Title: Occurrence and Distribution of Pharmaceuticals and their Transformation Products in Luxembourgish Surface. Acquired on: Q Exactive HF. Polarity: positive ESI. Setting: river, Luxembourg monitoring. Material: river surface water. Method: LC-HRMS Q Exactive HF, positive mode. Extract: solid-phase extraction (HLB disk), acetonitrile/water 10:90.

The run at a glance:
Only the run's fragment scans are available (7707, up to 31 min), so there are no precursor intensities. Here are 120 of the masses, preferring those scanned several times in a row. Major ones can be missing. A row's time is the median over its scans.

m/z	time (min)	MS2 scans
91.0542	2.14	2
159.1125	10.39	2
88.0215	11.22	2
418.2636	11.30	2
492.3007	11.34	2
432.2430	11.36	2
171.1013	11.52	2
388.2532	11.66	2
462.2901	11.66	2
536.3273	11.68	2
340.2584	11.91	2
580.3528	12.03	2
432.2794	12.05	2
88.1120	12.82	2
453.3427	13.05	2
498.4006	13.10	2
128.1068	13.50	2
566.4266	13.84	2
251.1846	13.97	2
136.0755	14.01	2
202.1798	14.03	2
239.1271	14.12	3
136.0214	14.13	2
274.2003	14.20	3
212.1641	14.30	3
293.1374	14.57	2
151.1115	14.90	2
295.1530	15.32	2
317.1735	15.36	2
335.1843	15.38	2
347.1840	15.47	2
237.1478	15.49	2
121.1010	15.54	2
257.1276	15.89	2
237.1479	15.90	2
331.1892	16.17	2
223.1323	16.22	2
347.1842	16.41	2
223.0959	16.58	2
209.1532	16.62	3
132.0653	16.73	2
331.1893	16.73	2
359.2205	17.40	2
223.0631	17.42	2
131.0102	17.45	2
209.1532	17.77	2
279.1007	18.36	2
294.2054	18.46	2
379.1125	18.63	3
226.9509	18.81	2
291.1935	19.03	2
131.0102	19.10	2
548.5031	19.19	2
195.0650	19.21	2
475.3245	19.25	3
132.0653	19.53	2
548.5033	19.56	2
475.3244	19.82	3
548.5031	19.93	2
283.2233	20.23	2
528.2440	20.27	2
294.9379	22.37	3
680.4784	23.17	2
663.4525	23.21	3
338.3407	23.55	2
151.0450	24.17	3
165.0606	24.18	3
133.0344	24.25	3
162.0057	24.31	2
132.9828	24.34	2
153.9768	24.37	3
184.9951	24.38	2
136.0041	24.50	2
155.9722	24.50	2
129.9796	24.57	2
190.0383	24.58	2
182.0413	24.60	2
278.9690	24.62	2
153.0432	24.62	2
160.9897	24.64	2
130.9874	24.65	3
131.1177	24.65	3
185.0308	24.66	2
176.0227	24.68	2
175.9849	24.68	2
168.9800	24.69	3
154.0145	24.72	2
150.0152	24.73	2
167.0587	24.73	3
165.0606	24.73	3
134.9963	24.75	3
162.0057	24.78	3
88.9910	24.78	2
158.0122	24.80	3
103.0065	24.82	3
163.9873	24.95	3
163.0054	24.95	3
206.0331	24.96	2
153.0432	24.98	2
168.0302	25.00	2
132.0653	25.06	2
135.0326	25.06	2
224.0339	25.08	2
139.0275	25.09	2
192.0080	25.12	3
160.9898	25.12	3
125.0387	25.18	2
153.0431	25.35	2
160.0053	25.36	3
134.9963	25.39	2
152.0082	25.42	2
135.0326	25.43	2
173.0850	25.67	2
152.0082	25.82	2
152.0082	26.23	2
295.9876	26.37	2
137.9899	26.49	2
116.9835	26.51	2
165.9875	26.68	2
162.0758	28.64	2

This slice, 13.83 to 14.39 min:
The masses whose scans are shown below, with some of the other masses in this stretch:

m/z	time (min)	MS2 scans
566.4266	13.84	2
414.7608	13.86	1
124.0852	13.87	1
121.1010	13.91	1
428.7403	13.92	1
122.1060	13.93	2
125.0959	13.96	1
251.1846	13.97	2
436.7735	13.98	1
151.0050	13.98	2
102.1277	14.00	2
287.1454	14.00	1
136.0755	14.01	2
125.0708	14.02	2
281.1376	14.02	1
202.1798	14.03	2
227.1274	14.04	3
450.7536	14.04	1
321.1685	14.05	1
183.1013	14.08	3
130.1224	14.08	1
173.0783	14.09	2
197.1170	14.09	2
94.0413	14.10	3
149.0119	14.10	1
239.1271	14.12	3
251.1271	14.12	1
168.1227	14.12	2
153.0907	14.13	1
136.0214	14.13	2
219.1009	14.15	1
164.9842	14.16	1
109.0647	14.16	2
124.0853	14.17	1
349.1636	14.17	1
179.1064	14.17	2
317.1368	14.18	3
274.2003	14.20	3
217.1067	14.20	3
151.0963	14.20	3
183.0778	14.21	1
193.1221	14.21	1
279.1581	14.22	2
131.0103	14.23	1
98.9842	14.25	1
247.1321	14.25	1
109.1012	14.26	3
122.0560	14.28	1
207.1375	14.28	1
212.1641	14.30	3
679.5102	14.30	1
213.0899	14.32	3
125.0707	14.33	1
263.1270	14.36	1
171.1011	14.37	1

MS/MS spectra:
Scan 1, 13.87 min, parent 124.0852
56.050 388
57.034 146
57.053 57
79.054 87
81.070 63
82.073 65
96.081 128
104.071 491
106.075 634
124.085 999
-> Losses from the precursor: H2O to 106.075. Small ions: 96.081 C6H10N+, 81.070 C6H9+, 79.054 C6H7+, 56.050 C3H6N+.

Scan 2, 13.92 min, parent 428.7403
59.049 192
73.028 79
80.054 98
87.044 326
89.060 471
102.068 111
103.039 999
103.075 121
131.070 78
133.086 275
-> Small ions: 133.086 C6H13O3+, 131.070 C6H11O3+, 103.075 C5H11O2+, 103.039 C4H7O3+, 89.060 C4H9O2+, 87.044 C4H7O2+, 73.028 C3H5O2+, 59.049 C3H7O+.

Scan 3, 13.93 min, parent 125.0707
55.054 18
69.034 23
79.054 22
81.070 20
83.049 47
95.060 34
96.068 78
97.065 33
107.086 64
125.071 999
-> C6H9N2O+; most likely C6H8N2O as [M+H]+. No structure assigned. Estimated probability 0.85.
Peak formulas, by exact mass:
55.054 C4H7+ loss of C2H2N2O
69.034 C4H5O+ loss of C2H4N2
83.049 C5H7O+ loss of CH2N2
95.060 C5H7N2+ loss of CH2O
125.071 C6H9N2O+ precursor
Structure candidates for C6H8N2O [M+H]+, most likely first:
23% Cn1cnc(CC=O)c1
7% 2-(3-methylimidazol-4-yl)acetaldehyde, Cn1cncc1CC=O
70% not listed

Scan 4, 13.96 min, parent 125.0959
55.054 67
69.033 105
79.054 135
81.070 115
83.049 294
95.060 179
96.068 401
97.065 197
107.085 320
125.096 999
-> The ion is C8H13O+. Estimated probability 1.00.
Peak formulas, by exact mass:
55.054 C4H7+ loss of C4H6O
69.033 C4H5O+ loss of C4H8
79.054 C6H7+ loss of C2H6O
81.070 C6H9+ loss of C2H4O
83.049 C5H7O+ loss of C3H6
97.065 C6H9O+ loss of C2H4
107.085 C8H11+ loss of H2O
125.096 C8H13O+ precursor

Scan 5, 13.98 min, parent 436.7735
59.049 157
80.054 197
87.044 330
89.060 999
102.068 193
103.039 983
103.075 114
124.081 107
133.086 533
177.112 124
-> Small ions: 133.086 C6H13O3+, 103.075 C5H11O2+, 103.039 C4H7O3+, 89.060 C4H9O2+, 87.044 C4H7O2+, 59.049 C3H7O+.

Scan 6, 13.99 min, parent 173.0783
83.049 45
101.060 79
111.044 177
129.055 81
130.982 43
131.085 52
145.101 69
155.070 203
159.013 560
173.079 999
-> Best ion formula, uncertain: C6H14NaO4+. This spectrum alone may not be enough to confirm it.

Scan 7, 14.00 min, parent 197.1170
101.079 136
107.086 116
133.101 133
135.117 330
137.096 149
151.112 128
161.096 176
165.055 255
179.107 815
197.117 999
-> [M+H]+ of C11H16O3, probably Loliolide, CC1(C)CC(O)CC2(C)OC(=O)C=C12. Estimated probability 0.70.
Peak formulas, by exact mass:
107.086 C8H11+ loss of C3H6O3
133.101 C10H13+ loss of CH2O2 + H2O
135.117 C10H15+ loss of CH2O3
137.096 C9H13O+ loss of C2H4O2
151.112 C10H15O+ loss of CH2O2
161.096 C11H13O+ loss of 2 H2O
179.107 C11H15O2+ loss of H2O
197.117 C11H17O3+ precursor
Structure candidates for C11H16O3 [M+H]+, most likely first:
70% Loliolide, CC1(C)CC(O)CC2(C)OC(=O)C=C12
30% not listed

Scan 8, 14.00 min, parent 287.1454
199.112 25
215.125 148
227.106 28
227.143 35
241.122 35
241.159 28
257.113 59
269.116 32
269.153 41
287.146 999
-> Unassigned.

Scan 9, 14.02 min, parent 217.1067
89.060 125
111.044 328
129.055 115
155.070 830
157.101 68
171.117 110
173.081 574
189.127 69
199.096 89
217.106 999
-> [M+H]+ of C10H16O5; a weak lead is Lactone G (AA-DEG), O=C1CCCCC(=O)OCCOCCO1 or something close to it. Estimated probability 0.60.
Peak formulas, by exact mass:
89.060 C4H9O2+
111.044 C6H7O2+
129.055 C6H9O3+ loss of C4H8O2
155.070 C8H11O3+ loss of C2H6O2
173.081 C8H13O4+ loss of C2H4O
199.096 C10H15O4+ loss of H2O
217.106 C10H17O5+ precursor
Structure candidates for C10H16O5 [M+H]+, most likely first:
46% Lactone G (AA-DEG), O=C1CCCCC(=O)OCCOCCO1
54% not listed

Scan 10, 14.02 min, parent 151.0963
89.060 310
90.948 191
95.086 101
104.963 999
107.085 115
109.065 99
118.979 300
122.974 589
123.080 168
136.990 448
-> C6H15O4+; most likely C6H14O4 as [M+H]+. No structure assigned. Some main peaks are unassigned, so the spectrum may be mixed.

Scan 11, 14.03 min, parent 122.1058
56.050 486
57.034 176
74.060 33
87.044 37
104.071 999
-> Unknown.

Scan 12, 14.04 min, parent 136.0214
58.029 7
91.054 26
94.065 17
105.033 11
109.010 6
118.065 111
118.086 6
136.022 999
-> Best ion formula, uncertain: C7H6NS+. This spectrum alone may not be enough to confirm it.

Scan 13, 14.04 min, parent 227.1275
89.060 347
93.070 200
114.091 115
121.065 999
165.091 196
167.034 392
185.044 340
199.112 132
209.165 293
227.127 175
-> Tentatively 2-[2-(2-phenoxyethoxy)ethoxy]ethanol, OCCOCCOCCOc1ccccc1 (C12H18O4, [M+H]+). Estimated probability 0.54.
Peak formulas, by exact mass:
89.060 C4H9O2+
93.070 C7H9+
121.065 C8H9O+
165.091 C10H13O2+ loss of C2H6O2
227.127 C12H19O4+ precursor
Structure candidates for C12H18O4 [M+H]+, most likely first:
54% 2-[2-(2-phenoxyethoxy)ethoxy]ethanol, OCCOCCOCCOc1ccccc1
5% 2-[1-(2-phenoxyethoxy)ethoxy]ethanol, CC(OCCO)OCCOc1ccccc1
41% not listed

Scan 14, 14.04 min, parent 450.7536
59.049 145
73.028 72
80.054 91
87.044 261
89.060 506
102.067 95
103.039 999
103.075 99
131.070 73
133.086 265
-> Small ions: 133.086 C6H13O3+, 131.070 C6H11O3+, 103.075 C5H11O2+, 103.039 C4H7O3+, 89.060 C4H9O2+, 87.044 C4H7O2+, 73.028 C3H5O2+, 59.049 C3H7O+.

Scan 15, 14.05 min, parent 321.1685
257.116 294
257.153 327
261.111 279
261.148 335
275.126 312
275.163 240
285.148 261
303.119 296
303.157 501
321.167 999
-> Losses from the precursor: H2O to 303.157, C2H6O to 275.126, C2H4O2 to 261.148, CH2O2 + H2O to 257.153.

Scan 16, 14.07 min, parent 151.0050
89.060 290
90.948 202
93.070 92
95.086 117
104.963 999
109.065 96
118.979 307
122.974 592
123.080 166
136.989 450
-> Likely inorganic or metal-containing ion. Estimated probability 0.80.

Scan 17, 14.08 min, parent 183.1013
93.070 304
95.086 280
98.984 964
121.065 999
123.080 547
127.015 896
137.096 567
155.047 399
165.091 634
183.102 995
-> C10H15O3+; most likely C10H14O3 as [M+H]+. No structure assigned. Estimated probability 0.80.
Peak formulas, by exact mass:
93.070 C7H9+ loss of C3H6O3
95.086 C7H11+ loss of C3H4O3
121.065 C8H9O+ loss of C2H6O2
123.080 C8H11O+ loss of C2H4O2
137.096 C9H13O+ loss of CH2O2
165.091 C10H13O2+ loss of H2O
183.102 C10H15O3+ precursor

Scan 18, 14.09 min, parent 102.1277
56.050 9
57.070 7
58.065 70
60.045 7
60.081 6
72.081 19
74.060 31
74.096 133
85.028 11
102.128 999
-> [M+H]+ of C6H15N, probably Triethylamine, CCN(CC)CC. Estimated probability 0.76.
Peak formulas, by exact mass:
57.070 C4H9+ loss of C2H7N
58.065 C3H8N+ loss of C3H8
60.081 C3H10N+ loss of C3H6
72.081 C4H10N+ loss of C2H6
74.096 C4H12N+ loss of C2H4
102.128 C6H16N+ precursor
Structure candidates for C6H15N [M+H]+, most likely first:
76% Triethylamine, CCN(CC)CC
24% not listed

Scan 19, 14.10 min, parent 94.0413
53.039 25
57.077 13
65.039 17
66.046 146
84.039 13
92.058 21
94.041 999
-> Losses from the precursor: CO to 66.046. Small ions: 65.039 C5H5+, 53.039 C4H5+.

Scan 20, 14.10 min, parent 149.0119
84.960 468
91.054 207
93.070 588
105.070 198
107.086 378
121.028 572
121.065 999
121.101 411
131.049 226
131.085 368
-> Unassigned.

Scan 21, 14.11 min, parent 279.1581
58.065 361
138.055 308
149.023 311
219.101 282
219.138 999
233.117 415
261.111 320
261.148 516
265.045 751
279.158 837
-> C16H23O4+; most likely C16H22O4 as [M+H]+. No structure assigned. Estimated probability 0.84.
Peak formulas, by exact mass:
149.023 C8H5O3+
219.101 C13H15O3+ loss of C3H8O
219.138 C14H19O2+ loss of C2H4O2
233.117 C14H17O3+ loss of C2H6O
261.148 C16H21O3+ loss of H2O
279.158 C16H23O4+ precursor

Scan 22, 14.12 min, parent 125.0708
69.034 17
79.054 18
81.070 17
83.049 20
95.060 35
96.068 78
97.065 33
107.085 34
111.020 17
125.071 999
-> C6H9N2O+; most likely C6H8N2O as [M+H]+. No structure assigned. Estimated probability 0.85.
Peak formulas, by exact mass:
69.034 C4H5O+ loss of C2H4N2
83.049 C5H7O+ loss of CH2N2
95.060 C5H7N2+ loss of CH2O
125.071 C6H9N2O+ precursor
Structure candidates for C6H8N2O [M+H]+, most likely first:
23% Cn1cnc(CC=O)c1
7% 2-(3-methylimidazol-4-yl)acetaldehyde, Cn1cncc1CC=O
70% not listed

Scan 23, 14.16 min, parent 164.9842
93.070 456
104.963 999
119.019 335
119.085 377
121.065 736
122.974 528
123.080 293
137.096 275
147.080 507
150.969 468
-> Likely iron adduct ion: FeC3H9O4+. Estimated probability 0.97.

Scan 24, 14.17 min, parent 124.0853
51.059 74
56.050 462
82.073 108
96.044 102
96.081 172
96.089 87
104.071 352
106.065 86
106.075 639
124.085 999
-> Losses from the precursor: H2O to 106.075. Small ions: 96.081 C6H10N+, 56.050 C3H6N+.

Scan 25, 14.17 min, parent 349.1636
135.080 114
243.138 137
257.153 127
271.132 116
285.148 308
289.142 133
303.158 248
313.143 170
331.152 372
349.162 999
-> Losses from the precursor: H2O to 331.152, 2 H2O to 313.143, CH2O2 to 303.158, CH2O2 + H2O to 285.148. Small ions: 135.080 C9H11O+.

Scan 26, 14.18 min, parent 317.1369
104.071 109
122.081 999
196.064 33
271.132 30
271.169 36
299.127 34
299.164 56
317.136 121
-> Small ions: 122.081 C4H12NO3+, 104.071 C4H10NO2+. Tentative formulas, best first: C12H22N4O4P+, score 0.43.

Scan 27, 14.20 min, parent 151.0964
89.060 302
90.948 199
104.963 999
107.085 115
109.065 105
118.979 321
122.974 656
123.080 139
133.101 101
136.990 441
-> C6H15O4+; most likely C6H14O4 as [M+H]+. No structure assigned. Some main peaks are unassigned, so the spectrum may be mixed.

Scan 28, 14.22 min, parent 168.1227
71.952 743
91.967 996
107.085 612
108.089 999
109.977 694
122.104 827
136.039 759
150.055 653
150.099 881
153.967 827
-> Best ion formula, uncertain: C6H18NO4+. Another ion of the same compound would help confirm this.

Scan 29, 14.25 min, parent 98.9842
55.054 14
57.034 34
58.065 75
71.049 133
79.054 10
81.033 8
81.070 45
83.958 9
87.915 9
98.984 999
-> The ion is H4O4P+. May be an in-source fragment.

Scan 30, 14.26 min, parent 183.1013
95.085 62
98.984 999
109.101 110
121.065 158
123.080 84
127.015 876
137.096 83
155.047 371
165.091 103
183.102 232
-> C10H15O3+; most likely C10H14O3 as [M+H]+. No structure assigned. Some main peaks are unassigned, so the spectrum may be mixed.

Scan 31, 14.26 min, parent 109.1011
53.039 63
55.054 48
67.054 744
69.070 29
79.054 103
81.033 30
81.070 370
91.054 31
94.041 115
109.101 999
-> The ion is C8H13+. Estimated probability 1.00.
Peak formulas, by exact mass:
53.039 C4H5+ loss of C4H8
55.054 C4H7+ loss of C4H6
67.054 C5H7+ loss of C3H6
79.054 C6H7+ loss of C2H6
81.070 C6H9+ loss of C2H4
109.101 C8H13+ precursor

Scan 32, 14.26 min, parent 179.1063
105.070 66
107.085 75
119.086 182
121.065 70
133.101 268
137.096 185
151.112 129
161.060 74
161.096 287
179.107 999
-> The ion is C11H15O2+. Estimated probability 1.00.
Peak formulas, by exact mass:
105.070 C8H9+ loss of C3H6O2
107.085 C8H11+ loss of C3H4O2
119.086 C9H11+ loss of C2H4O2
121.065 C8H9O+ loss of C3H6O
133.101 C10H13+ loss of CH2O2
137.096 C9H13O+ loss of C2H2O
151.112 C10H15O+ loss of CO
161.096 C11H13O+ loss of H2O
179.107 C11H15O2+ precursor

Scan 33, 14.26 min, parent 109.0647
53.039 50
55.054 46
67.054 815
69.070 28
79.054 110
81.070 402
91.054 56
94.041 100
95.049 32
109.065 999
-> The ion is C7H9O+. Estimated probability 1.00.
Peak formulas, by exact mass:
53.039 C4H5+ loss of C3H4O
55.054 C4H7+ loss of C3H2O
67.054 C5H7+ loss of C2H2O
79.054 C6H7+ loss of CH2O
81.070 C6H9+ loss of CO
91.054 C7H7+ loss of H2O
94.041 C6H6O+•
109.065 C7H9O+ precursor

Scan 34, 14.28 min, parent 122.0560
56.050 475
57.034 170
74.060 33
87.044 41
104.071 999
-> Small ions: 57.034 C3H5O+, 56.050 C3H6N+.

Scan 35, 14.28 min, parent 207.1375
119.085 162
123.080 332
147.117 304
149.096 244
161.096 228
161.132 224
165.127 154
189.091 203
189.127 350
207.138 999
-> The ion is C13H19O2+. Estimated probability 1.00.
Peak formulas, by exact mass:
119.085 C9H11+ loss of C4H8O2
123.080 C8H11O+ loss of C5H8O
147.117 C11H15+ loss of C2H4O2
149.096 C10H13O+ loss of C3H6O
161.096 C11H13O+ loss of C2H6O
161.132 C12H17+ loss of CH2O2
165.127 C11H17O+ loss of C2H2O
189.127 C13H17O+ loss of H2O
207.138 C13H19O2+ precursor
Structure candidates for C13H18O2 [M+H]+, most likely first:
7% 4-Oxo-b-ionone, CC(=O)C=CC1=C(C)C(=O)CCC1(C)C
5% 3,5,5-trimethyl-4-[(E)-3-oxobut-1-enyl]cyclohex-2-en-1-one, CC(=O)C=CC1C(C)=CC(=O)CC1(C)C
5% CC1=CCC2(O1)C(C)=CC(=O)CC2(C)C
83% not listed

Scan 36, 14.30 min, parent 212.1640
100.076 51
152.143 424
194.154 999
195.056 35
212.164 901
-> C12H22NO2+; most likely C12H21NO2 as [M+H]+. No structure assigned. Estimated probability 0.77.
Peak formulas, by exact mass:
100.076 C5H10NO+
152.143 C10H18N+ loss of C2H4O2
194.154 C12H20NO+ loss of H2O
212.164 C12H22NO2+ precursor

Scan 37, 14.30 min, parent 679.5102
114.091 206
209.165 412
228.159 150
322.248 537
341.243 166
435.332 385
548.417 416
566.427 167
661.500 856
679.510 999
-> Best ion formula, uncertain: C36H67N6O6+. Estimated probability 0.81.
Peak formulas, by exact mass:
114.091 C6H12NO+
209.165 C12H21N2O+
228.159 C12H22NO3+
322.248 C18H32N3O2+
341.243 C18H33N2O4+
435.332 C24H43N4O3+
548.417 C30H54N5O4+
566.427 C30H56N5O5+
661.500 C36H65N6O5+ loss of H2O
679.510 C36H67N6O6+ precursor

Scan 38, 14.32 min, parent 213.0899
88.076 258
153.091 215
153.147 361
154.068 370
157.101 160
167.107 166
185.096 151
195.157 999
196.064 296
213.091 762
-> Best ion formula, uncertain: C14H13O2+. This spectrum alone may not be enough to confirm it.

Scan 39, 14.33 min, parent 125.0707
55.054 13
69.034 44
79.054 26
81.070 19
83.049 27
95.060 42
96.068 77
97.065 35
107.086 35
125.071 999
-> C6H9N2O+; most likely C6H8N2O as [M+H]+. No structure assigned. Estimated probability 0.84.
Peak formulas, by exact mass:
55.054 C4H7+ loss of C2H2N2O
69.034 C4H5O+ loss of C2H4N2
83.049 C5H7O+ loss of CH2N2
95.060 C5H7N2+ loss of CH2O
125.071 C6H9N2O+ precursor
Structure candidates for C6H8N2O [M+H]+, most likely first:
23% Cn1cnc(CC=O)c1
7% 2-(3-methylimidazol-4-yl)acetaldehyde, Cn1cncc1CC=O
70% not listed

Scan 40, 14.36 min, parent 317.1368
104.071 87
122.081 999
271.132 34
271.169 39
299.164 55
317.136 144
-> Small ions: 122.081 C4H12NO3+, 104.071 C4H10NO2+. Tentative formulas, best first: C12H22N4O4P+, score 0.52. If right, neutral C12H21N4O4P, [M+H]+.

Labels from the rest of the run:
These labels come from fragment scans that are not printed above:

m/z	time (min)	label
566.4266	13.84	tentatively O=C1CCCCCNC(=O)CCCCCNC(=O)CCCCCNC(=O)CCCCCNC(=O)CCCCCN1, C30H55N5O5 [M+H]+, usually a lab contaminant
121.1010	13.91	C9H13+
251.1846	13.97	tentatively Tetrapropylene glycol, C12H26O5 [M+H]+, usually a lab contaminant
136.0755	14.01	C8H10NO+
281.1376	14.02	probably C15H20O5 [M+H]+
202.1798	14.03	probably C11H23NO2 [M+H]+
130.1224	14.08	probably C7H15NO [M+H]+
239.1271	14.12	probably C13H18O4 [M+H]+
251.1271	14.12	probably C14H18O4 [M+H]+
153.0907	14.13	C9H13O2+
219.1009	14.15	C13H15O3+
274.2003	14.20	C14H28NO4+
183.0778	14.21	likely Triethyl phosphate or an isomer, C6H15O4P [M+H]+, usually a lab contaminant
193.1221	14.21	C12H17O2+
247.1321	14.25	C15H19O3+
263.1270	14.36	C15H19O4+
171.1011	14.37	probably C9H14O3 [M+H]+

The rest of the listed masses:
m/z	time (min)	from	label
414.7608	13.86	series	probably an ethoxylated polymer, one of a series with steps of C2H4O
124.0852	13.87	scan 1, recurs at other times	unknown (perhaps background, or a peak's tail)
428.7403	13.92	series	probably an ethoxylated polymer, one of a series with steps of C2H4O
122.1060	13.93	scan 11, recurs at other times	unknown (perhaps background, or a peak's tail)
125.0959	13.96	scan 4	C8H13O+
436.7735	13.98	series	probably an ethoxylated polymer, one of a series with steps of C2H4O
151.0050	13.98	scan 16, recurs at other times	probably an inorganic or metal-containing ion (perhaps background, or a peak's tail)
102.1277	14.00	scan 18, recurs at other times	likely Triethylamine, C6H15N [M+H]+, usually a lab contaminant (perhaps background, or a peak's tail)
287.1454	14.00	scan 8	unknown
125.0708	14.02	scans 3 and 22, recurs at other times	probably C6H8N2O [M+H]+ (perhaps background, or a peak's tail)
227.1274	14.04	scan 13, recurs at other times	tentatively 2-[2-(2-phenoxyethoxy)ethoxy]ethanol, C12H18O4 [M+H]+, usually a lab contaminant (perhaps background, or a peak's tail)
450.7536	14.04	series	probably an ethoxylated polymer, one of a series with steps of C2H4O
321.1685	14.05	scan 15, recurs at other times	unknown (perhaps background, or a peak's tail)
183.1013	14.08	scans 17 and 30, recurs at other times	probably C10H14O3 [M+H]+ (perhaps background, or a peak's tail)
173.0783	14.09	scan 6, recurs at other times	tentatively C6H14NaO4+ (perhaps background, or a peak's tail)
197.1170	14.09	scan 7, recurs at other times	likely Loliolide, C11H16O3 [M+H]+ (perhaps background, or a peak's tail)
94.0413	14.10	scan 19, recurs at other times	unknown (perhaps background, or a peak's tail)
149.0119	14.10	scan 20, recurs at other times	unknown (perhaps background, or a peak's tail)
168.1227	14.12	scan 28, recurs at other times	tentatively C6H18NO4+ (perhaps background, or a peak's tail)
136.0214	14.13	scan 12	tentatively C7H6NS+
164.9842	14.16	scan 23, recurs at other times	probably an iron adduct ion (perhaps background, or a peak's tail)
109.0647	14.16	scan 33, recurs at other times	C7H9O+ (perhaps background, or a peak's tail)
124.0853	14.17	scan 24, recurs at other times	unknown (perhaps background, or a peak's tail)
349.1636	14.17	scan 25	unknown
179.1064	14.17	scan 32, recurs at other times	C11H15O2+ (perhaps background, or a peak's tail)
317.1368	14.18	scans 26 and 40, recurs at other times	unknown (perhaps background, or a peak's tail)
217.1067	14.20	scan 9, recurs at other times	tentatively Lactone G (AA-DEG) or an isomer, C10H16O5 [M+H]+, usually a lab contaminant (perhaps background, or a peak's tail)
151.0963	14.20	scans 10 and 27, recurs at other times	probably C6H14O4 [M+H]+ (the spectrum may be mixed) (perhaps background, or a peak's tail)
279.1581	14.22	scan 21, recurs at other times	probably C16H22O4 [M+H]+ (perhaps background, or a peak's tail)
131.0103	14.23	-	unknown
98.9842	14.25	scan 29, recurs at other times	probably H4O4P+ (perhaps background, or a peak's tail)
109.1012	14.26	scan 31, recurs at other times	C8H13+ (perhaps background, or a peak's tail)
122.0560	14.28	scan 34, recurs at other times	unknown (perhaps background, or a peak's tail)
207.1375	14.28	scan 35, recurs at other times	C13H19O2+ (perhaps background, or a peak's tail)
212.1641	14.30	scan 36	probably C12H21NO2 [M+H]+
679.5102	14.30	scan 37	tentatively C36H67N6O6+
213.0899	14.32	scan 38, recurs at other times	tentatively C14H13O2+ (perhaps background, or a peak's tail)
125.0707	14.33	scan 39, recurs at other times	probably C6H8N2O [M+H]+ (perhaps background, or a peak's tail)